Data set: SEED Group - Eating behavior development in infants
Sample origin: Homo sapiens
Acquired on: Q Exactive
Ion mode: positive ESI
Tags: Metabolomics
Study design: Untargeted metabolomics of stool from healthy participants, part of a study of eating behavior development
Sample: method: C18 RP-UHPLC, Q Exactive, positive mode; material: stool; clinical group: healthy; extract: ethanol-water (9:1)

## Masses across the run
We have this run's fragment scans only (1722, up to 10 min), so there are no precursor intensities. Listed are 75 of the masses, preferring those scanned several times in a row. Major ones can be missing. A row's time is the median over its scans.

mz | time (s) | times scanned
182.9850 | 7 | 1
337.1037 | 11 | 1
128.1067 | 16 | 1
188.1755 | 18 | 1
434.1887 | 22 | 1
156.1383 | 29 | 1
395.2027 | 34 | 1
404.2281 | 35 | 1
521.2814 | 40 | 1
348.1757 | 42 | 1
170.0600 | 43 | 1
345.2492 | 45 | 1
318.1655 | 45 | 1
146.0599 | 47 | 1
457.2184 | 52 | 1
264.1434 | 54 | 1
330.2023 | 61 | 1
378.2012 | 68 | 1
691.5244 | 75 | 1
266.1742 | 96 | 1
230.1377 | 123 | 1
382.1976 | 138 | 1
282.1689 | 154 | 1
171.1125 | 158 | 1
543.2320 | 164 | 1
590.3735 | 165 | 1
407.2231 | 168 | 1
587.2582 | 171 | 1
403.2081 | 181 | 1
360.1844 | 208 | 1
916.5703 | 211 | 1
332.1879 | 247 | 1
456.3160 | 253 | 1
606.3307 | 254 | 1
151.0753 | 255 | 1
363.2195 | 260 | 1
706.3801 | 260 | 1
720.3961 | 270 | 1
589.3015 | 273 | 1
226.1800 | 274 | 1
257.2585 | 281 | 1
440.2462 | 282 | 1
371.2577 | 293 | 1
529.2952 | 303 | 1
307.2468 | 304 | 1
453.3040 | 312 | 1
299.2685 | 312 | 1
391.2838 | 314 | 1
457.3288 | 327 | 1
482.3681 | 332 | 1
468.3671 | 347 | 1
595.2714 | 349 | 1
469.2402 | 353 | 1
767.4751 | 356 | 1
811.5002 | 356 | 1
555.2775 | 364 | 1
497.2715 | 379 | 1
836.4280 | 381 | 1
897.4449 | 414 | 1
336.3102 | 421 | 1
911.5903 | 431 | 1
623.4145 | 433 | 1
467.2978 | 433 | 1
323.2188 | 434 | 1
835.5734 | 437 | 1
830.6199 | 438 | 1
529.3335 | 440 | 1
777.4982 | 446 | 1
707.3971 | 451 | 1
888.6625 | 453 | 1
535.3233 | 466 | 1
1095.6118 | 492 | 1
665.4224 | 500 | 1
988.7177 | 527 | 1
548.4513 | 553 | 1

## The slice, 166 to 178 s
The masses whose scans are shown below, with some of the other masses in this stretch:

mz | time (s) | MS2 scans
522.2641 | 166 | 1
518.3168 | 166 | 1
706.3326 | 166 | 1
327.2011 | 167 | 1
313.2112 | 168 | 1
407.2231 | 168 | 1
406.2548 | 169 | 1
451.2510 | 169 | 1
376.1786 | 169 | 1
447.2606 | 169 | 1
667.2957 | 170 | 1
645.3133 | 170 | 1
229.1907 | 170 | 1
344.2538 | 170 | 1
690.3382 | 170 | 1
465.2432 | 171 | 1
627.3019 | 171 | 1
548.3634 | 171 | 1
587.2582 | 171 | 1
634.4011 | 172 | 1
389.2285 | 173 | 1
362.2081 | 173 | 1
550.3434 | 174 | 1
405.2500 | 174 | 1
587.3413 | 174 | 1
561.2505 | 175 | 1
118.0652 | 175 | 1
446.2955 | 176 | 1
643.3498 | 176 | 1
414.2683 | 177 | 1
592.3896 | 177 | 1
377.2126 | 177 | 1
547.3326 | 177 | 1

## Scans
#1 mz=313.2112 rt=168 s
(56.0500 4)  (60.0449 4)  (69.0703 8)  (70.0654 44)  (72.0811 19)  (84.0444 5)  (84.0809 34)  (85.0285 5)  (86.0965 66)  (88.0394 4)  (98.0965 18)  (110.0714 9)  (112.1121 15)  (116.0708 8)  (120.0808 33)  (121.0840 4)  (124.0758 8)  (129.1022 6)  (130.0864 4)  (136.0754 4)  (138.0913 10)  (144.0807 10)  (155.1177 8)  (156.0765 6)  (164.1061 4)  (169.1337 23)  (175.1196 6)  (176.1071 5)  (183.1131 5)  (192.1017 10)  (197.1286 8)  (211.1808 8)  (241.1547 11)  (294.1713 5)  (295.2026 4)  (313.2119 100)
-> Tentative composition C16H29N2O4+.
Peak formulas, by exact mass:
  56.0500 C3H6N+
  60.0449 C2H6NO+
  69.0703 C5H9+
  70.0654 C4H8N+
  72.0811 C4H10N+
  84.0444 C4H6NO+
  84.0809 C5H10N+
  85.0285 C4H5O2+
  86.0965 C5H12N+
  88.0394 C3H6NO2+
  98.0965 C6H12N+
  112.1121 C7H14N+
  116.0708 C5H10NO2+
  120.0808 C8H10N+
  124.0758 C7H10NO+
  129.1022 C6H13N2O+
  130.0864 C6H12NO2+
  136.0754 C8H10NO+
  138.0913 C8H12NO+
  144.0807 C10H10N+
  155.1177 C8H15N2O+
  164.1061 C10H14NO+
  169.1337 C9H17N2O+
  183.1131 C9H15N2O2+
  197.1286 C10H17N2O2+
  211.1808 C12H23N2O+
  241.1547 C12H21N2O3+ (C4H8O lost)
  295.2026 C16H27N2O3+ (H2O lost)
  313.2119 C16H29N2O4+ (precursor)

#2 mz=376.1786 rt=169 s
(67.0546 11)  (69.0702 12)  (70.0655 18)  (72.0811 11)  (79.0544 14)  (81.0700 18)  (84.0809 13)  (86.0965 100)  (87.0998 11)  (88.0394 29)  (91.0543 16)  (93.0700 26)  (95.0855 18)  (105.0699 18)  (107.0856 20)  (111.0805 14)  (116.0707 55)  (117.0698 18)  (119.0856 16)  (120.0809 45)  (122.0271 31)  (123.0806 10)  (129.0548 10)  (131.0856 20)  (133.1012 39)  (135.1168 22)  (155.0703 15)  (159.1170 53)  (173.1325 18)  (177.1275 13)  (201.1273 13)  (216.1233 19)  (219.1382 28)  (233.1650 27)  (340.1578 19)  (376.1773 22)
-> Tentative composition C17H30NO6S+.
Peak formulas, by exact mass:
  67.0546 C5H7+
  69.0702 C5H9+
  70.0655 C4H8N+
  72.0811 C4H10N+
  79.0544 C6H7+
  81.0700 C6H9+
  84.0809 C5H10N+
  86.0965 C5H12N+
  88.0394 C3H6NO2+
  91.0543 C7H7+
  93.0700 C7H9+
  95.0855 C7H11+
  105.0699 C8H9+
  107.0856 C8H11+
  111.0805 C7H11O+
  116.0707 C5H10NO2+
  117.0698 C9H9+
  119.0856 C9H11+
  120.0809 C8H10N+
  122.0271 C3H8NO2S+
  123.0806 C8H11O+
  129.0548 C6H9O3+
  131.0856 C10H11+
  135.1168 C10H15+
  155.0703 C8H11O3+
  159.1170 C12H15+
  173.1325 C13H17+
  177.1275 C12H17O+
  201.1273 C14H17O+
  216.1233 C10H18NO4+
  219.1382 C14H19O2+
  340.1578 C17H26NO4S+ (2 H2O lost)
  376.1773 C17H30NO6S+ (precursor)

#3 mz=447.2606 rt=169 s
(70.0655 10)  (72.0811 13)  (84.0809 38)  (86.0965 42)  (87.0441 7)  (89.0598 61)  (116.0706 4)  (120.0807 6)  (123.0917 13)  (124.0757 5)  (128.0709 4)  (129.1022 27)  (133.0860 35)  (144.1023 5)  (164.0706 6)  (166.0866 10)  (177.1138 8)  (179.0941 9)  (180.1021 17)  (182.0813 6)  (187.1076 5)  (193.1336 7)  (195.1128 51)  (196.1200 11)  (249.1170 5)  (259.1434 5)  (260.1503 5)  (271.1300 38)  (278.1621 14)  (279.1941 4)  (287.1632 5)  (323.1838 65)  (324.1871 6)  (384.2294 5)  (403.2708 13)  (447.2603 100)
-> Neutral losses: CO2 to 403.2708. Low-mass fragments fit 166.0866 C9H12NO2+, 144.1023 C7H14NO2+, 129.1022 C6H13N2O+, 128.0709 C6H10NO2+, 124.0757 C7H10NO+, 123.0917 C7H11N2+, 120.0807 C8H10N+, 116.0706 C5H10NO2+, 89.0598 C4H9O2+, 87.0441 C4H7O2+, 86.0965 C5H12N+, 84.0809 C5H10N+, 72.0811 C4H10N+, 70.0655 C4H8N+. Often a marker: 89.0598 (polyethylene glycol unit), 86.0965 (leucine or isoleucine immonium), 84.0809 (lysine or pipecolate immonium); isomers are possible.

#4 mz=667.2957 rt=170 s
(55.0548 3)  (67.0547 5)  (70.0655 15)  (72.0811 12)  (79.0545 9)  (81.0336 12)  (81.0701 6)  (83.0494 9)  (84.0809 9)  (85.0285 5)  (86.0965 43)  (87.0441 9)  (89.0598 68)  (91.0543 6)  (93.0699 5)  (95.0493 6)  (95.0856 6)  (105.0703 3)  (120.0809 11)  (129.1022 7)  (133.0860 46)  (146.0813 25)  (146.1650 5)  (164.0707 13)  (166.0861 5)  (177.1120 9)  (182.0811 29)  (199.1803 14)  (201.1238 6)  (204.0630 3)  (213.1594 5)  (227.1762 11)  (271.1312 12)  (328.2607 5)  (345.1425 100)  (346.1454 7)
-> Low-mass fragments fit 146.0813 C6H12NO3+, 129.1022 C6H13N2O+, 120.0809 C8H10N+, 95.0856 C7H11+, 95.0493 C6H7O+, 93.0699 C7H9+, 91.0543 C7H7+, 89.0598 C4H9O2+, 87.0441 C4H7O2+, 86.0965 C5H12N+, 85.0285 C4H5O2+, 84.0809 C5H10N+, 83.0494 C5H7O+, 81.0701 C6H9+, 81.0336 C5H5O+, 79.0545 C6H7+, 72.0811 C4H10N+, 70.0655 C4H8N+, 67.0547 C5H7+. Often a marker: 89.0598 (polyethylene glycol unit), 86.0965 (leucine or isoleucine immonium), 70.0655 (proline immonium); isomers are possible.

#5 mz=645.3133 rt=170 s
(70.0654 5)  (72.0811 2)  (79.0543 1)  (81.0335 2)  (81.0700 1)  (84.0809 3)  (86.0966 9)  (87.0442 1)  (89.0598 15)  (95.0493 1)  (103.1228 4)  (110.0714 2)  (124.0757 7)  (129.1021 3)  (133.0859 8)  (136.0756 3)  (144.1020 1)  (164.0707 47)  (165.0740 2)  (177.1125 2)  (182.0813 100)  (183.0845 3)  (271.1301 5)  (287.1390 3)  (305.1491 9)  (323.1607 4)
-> Low-mass fragments fit 124.0757 C7H10NO+, 89.0598 C4H9O2+, 86.0966 C5H12N+. Often a marker: 89.0598 (polyethylene glycol unit); isomers are possible.

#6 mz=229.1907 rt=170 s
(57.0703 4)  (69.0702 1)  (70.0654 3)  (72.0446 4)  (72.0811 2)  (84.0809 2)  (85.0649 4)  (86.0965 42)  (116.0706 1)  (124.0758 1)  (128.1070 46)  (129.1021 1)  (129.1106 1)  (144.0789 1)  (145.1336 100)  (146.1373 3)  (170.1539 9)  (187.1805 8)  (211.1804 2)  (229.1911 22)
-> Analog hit: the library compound | CCC(=O)NCCCCCNC(C)=O | [M+H]+ | delta +28.0313 | +C2H4. That gives C12H24N2O2 ([M+H]+).
Peak formulas, by exact mass:
  69.0702 C5H9+
  70.0654 C4H8N+
  72.0446 C3H6NO+
  72.0811 C4H10N+
  84.0809 C5H10N+
  85.0649 C5H9O+
  86.0965 C5H12N+
  116.0706 C5H10NO2+
  124.0758 C7H10NO+
  128.1070 C7H14NO+
  129.1021 C6H13N2O+
  145.1336 C7H17N2O+ (C5H8O lost)
  170.1539 C10H20NO+ (C2H5NO lost)
  187.1805 C10H23N2O+ (C2H2O lost)
  211.1804 C12H23N2O+ (H2O lost)
  229.1911 C12H25N2O2+ (precursor)

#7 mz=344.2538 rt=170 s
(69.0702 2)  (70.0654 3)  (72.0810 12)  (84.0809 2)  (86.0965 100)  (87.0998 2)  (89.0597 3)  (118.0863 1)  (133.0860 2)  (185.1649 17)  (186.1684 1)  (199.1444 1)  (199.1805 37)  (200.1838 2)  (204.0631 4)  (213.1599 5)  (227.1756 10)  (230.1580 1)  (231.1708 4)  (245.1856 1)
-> [M+H]+ of C17H33N3O4; a weak lead is Val-Leu-Ile, CCC(C)C(NC(=O)C(CC(C)C)NC(=O)C(N)C(C)C)C(=O)O or something close to it.
Peak formulas, by exact mass:
  72.0810 C4H10N+
  86.0965 C5H12N+
  185.1649 C10H21N2O+
  199.1805 C11H23N2O+
  213.1599 C11H21N2O2+
  227.1756 C12H23N2O2+

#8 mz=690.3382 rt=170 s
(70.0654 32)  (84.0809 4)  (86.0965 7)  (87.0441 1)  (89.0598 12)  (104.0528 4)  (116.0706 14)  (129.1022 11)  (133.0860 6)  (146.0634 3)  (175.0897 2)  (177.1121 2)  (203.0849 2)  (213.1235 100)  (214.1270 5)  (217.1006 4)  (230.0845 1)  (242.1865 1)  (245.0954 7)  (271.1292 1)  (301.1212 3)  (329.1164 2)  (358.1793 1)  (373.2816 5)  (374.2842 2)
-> C30H52N5O11S+; most likely C30H51N5O11S as [M+H]+. No structure assigned.
Possible structures for C30H51N5O11S [M+H]+ (probability):
  0.20 CSCCC(NCC(=O)C(O)C(O)C(O)CO)C(=O)NC(C)C(=O)NC(CC(C)C)C(=O)N1CCCC1C(=O)N1CCCC1C(=O)O (in silico)
  0.80 not listed
Peak formulas, by exact mass:
  70.0654 C4H8N+
  84.0809 C5H10N+
  86.0965 C5H12N+
  89.0598 C4H9O2+
  116.0706 C5H10NO2+
  129.1022 C6H13N2O+
  213.1235 C10H17N2O3+
  373.2816 C18H37N4O4+

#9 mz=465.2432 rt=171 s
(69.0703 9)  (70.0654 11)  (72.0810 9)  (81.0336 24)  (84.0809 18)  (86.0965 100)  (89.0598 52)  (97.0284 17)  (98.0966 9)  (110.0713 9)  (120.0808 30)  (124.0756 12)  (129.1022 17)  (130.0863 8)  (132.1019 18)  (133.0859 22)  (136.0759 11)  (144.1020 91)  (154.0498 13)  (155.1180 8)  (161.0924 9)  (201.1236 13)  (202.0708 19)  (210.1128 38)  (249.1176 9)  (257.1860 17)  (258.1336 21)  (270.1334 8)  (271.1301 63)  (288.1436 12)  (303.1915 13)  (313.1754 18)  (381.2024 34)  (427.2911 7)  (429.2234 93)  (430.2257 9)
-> Neutral losses: 2 H2O to 429.2234, C6H10O5 to 303.1915. Tentative formulas, best first: C20H37N2O10+ 0.62; C21H33N6O6+ 0.17. Under C20H37N2O10+: fragment formulas: 429.2234 C20H33N2O8+, 381.2024 C19H29N2O6+, 313.1754 C15H25N2O5+, 303.1915 C14H27N2O5+, 288.1436 C13H22NO6+, 271.1301 C12H19N2O5+, 270.1334 C13H20NO5+, 258.1336 C12H20NO5+, 257.1860 C13H25N2O3+, 210.1128 C11H16NO3+, 202.0708 C8H12NO5+, 201.1236 C9H17N2O3+, 161.0924 C6H13N2O3+, 155.1180 C8H15N2O+, 154.0498 C7H8NO3+, 144.1020 C7H14NO2+, 136.0759 C8H10NO+, 132.1019 C6H14NO2+, 130.0863 C6H12NO2+, 129.1022 C6H13N2O+, 124.0756 C7H10NO+, 120.0808 C8H10N+, 98.0966 C6H12N+, 97.0284 C5H5O2+, 89.0598 C4H9O2+, 86.0965 C5H12N+, 84.0809 C5H10N+, 81.0336 C5H5O+, 72.0810 C4H10N+, 70.0654 C4H8N+, 69.0703 C5H9+.

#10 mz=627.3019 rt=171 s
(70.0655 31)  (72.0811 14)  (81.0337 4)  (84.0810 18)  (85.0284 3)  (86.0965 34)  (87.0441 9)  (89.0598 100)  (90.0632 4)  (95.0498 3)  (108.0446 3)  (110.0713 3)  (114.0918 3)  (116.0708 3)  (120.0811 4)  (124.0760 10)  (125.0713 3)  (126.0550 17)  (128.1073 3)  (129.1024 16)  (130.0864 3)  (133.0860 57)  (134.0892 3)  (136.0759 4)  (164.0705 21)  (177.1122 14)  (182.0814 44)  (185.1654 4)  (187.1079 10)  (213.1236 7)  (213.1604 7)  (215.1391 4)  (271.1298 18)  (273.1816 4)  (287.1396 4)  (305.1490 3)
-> Low-mass fragments fit 129.1024 C6H13N2O+, 126.0550 C6H8NO2+, 124.0760 C7H10NO+, 89.0598 C4H9O2+, 87.0441 C4H7O2+, 86.0965 C5H12N+, 84.0810 C5H10N+, 72.0811 C4H10N+, 70.0655 C4H8N+. Often a marker: 89.0598 (polyethylene glycol unit), 86.0965 (leucine or isoleucine immonium), 84.0810 (lysine or pipecolate immonium); isomers are possible.

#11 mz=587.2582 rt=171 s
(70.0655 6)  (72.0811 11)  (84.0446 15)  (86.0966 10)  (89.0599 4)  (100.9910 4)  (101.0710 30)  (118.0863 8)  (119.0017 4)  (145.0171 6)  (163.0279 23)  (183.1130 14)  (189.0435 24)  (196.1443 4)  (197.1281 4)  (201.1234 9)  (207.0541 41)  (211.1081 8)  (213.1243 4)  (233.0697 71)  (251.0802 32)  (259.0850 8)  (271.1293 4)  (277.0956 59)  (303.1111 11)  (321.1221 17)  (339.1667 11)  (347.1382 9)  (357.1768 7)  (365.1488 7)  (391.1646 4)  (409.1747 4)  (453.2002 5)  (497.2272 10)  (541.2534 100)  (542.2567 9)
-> Neutral losses: CH2O2 to 541.2534. Low-mass fragments fit 118.0863 C5H12NO2+, 101.0710 C4H9N2O+, 86.0966 C5H12N+, 84.0446 C4H6NO+, 72.0811 C4H10N+, 70.0655 C4H8N+.

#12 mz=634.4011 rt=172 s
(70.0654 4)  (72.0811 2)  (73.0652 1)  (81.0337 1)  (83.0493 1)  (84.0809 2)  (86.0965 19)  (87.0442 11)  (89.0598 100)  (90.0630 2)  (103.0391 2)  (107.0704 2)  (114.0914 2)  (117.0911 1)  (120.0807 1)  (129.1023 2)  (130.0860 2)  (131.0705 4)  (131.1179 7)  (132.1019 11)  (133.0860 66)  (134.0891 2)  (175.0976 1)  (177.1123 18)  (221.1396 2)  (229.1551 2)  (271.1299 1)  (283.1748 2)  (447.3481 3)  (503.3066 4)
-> C28H60NO14+; most likely C28H56O14 as [M+NH4]+. No structure assigned.
Possible structures (probability):
  0.10 CC(C)(C)OC(=O)COCCOCCOCCOCCOCCOCCOCCOCCOCCOCCOCCO as [M+NH4]+
  0.05 NCCOCCOCCOCCOCCOCCOCCOCCOCCOCCOCCOCCOCCOCCO as [M+H]+
  0.05 C=COCCOCCOCCOCCOCCOCCOCCOCCOCCOCCOCCOCCOCCO as [M+NH4]+ (in silico)
  0.80 not listed
Peak formulas, by exact mass:
  87.0442 C4H7O2+
  89.0598 C4H9O2+
  177.1123 C8H17O4+

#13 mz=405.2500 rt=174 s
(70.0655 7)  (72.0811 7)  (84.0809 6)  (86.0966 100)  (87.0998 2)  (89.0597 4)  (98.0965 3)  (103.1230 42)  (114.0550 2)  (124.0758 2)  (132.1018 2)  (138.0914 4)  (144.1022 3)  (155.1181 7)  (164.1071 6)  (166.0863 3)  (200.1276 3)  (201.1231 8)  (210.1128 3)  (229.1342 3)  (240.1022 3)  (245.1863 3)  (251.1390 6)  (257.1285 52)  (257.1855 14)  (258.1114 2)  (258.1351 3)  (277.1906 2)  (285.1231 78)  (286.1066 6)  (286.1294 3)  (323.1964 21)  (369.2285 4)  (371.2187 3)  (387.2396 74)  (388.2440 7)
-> Tentative composition C21H33N4O4+.
Peak formulas, by exact mass:
  70.0655 C4H8N+
  72.0811 C4H10N+
  84.0809 C5H10N+
  86.0966 C5H12N+
  103.1230 C5H15N2+
  155.1181 C8H15N2O+
  164.1071 C10H14NO+
  201.1231 C9H17N2O3+
  251.1390 C13H19N2O3+
  257.1285 C15H17N2O2+
  257.1855 C13H25N2O3+
  323.1964 C17H27N2O4+ (C4H6N2 lost)
  387.2396 C21H31N4O3+ (H2O lost)

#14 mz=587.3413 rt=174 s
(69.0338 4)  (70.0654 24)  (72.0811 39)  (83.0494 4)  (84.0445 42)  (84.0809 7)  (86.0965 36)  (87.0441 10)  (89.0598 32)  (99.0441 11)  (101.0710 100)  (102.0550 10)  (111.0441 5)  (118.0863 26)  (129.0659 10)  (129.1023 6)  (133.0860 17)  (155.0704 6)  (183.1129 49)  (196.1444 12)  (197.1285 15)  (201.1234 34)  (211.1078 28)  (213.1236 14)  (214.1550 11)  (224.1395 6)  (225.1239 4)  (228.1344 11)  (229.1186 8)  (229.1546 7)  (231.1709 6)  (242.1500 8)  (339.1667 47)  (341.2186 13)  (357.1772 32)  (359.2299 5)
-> C26H47N6O9+; most likely C26H46N6O9 as [M+H]+. No structure assigned. Class: Carboxylic acids and derivatives.
Peak formulas, by exact mass:
  69.0338 C4H5O+
  70.0654 C4H8N+
  72.0811 C4H10N+
  84.0445 C4H6NO+
  84.0809 C5H10N+
  86.0965 C5H12N+
  87.0441 C4H7O2+
  89.0598 C4H9O2+
  99.0441 C5H7O2+
  101.0710 C4H9N2O+
  102.0550 C4H8NO2+
  111.0441 C6H7O2+
  118.0863 C5H12NO2+
  129.0659 C5H9N2O2+
  129.1023 C6H13N2O+
  155.0704 C8H11O3+
  183.1129 C9H15N2O2+
  196.1444 C10H18N3O+
  197.1285 C10H17N2O2+
  201.1234 C9H17N2O3+
  211.1078 C10H15N2O3+
  213.1236 C10H17N2O3+
  214.1550 C10H20N3O2+
  224.1395 C11H18N3O2+
  228.1344 C10H18N3O3+
  229.1546 C11H21N2O3+
  231.1709 C11H23N2O3+
  242.1500 C11H20N3O3+
  339.1667 C15H23N4O5+
  341.2186 C16H29N4O4+
  357.1772 C15H25N4O6+
  359.2299 C16H31N4O5+

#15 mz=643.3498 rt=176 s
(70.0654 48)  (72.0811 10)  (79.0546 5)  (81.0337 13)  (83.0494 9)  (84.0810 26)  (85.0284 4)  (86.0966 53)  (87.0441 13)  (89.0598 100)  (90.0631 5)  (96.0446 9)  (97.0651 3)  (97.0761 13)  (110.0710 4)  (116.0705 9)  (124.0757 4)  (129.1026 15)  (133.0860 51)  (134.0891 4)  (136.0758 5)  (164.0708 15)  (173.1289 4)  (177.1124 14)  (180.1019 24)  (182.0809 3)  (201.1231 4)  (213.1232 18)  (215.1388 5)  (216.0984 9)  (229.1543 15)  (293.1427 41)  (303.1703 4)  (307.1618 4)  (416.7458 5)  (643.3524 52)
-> Low-mass fragments fit 129.1026 C6H13N2O+, 116.0705 C5H10NO2+, 97.0761 C5H9N2+, 96.0446 C5H6NO+, 89.0598 C4H9O2+, 87.0441 C4H7O2+, 86.0966 C5H12N+, 84.0810 C5H10N+, 83.0494 C5H7O+, 81.0337 C5H5O+, 72.0811 C4H10N+, 70.0654 C4H8N+. Often a marker: 89.0598 (polyethylene glycol unit), 86.0966 (leucine or isoleucine immonium), 84.0810 (lysine or pipecolate immonium); isomers are possible.

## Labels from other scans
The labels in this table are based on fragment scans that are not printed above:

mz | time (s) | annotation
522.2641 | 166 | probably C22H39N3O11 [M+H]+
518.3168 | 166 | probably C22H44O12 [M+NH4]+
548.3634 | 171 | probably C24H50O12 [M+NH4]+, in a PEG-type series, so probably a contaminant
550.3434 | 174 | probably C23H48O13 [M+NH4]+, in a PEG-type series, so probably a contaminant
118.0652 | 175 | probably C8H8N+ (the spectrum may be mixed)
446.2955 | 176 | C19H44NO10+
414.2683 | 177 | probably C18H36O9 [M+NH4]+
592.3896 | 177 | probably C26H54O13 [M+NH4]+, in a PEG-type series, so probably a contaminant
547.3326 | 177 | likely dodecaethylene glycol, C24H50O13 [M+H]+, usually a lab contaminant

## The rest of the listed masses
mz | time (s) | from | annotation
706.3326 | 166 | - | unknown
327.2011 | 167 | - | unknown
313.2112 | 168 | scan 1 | tentatively C16H29N2O4+
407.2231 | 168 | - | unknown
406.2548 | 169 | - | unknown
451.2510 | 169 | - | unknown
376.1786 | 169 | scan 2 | tentatively C17H30NO6S+
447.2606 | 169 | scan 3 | unknown
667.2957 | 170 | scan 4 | unknown
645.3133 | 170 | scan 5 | unknown
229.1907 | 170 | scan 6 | probably C12H24N2O2 [M+H]+
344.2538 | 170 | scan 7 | tentatively Val-Leu-Ile or an isomer, C17H33N3O4 [M+H]+
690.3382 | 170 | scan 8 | probably C30H51N5O11S [M+H]+
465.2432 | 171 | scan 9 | unknown
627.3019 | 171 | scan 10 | unknown
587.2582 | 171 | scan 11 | unknown
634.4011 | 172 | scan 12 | probably C28H56O14 [M+NH4]+
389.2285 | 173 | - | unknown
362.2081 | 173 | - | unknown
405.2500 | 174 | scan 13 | tentatively C21H33N4O4+
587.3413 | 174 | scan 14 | probably C26H46N6O9 [M+H]+
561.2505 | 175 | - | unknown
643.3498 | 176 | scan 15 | unknown
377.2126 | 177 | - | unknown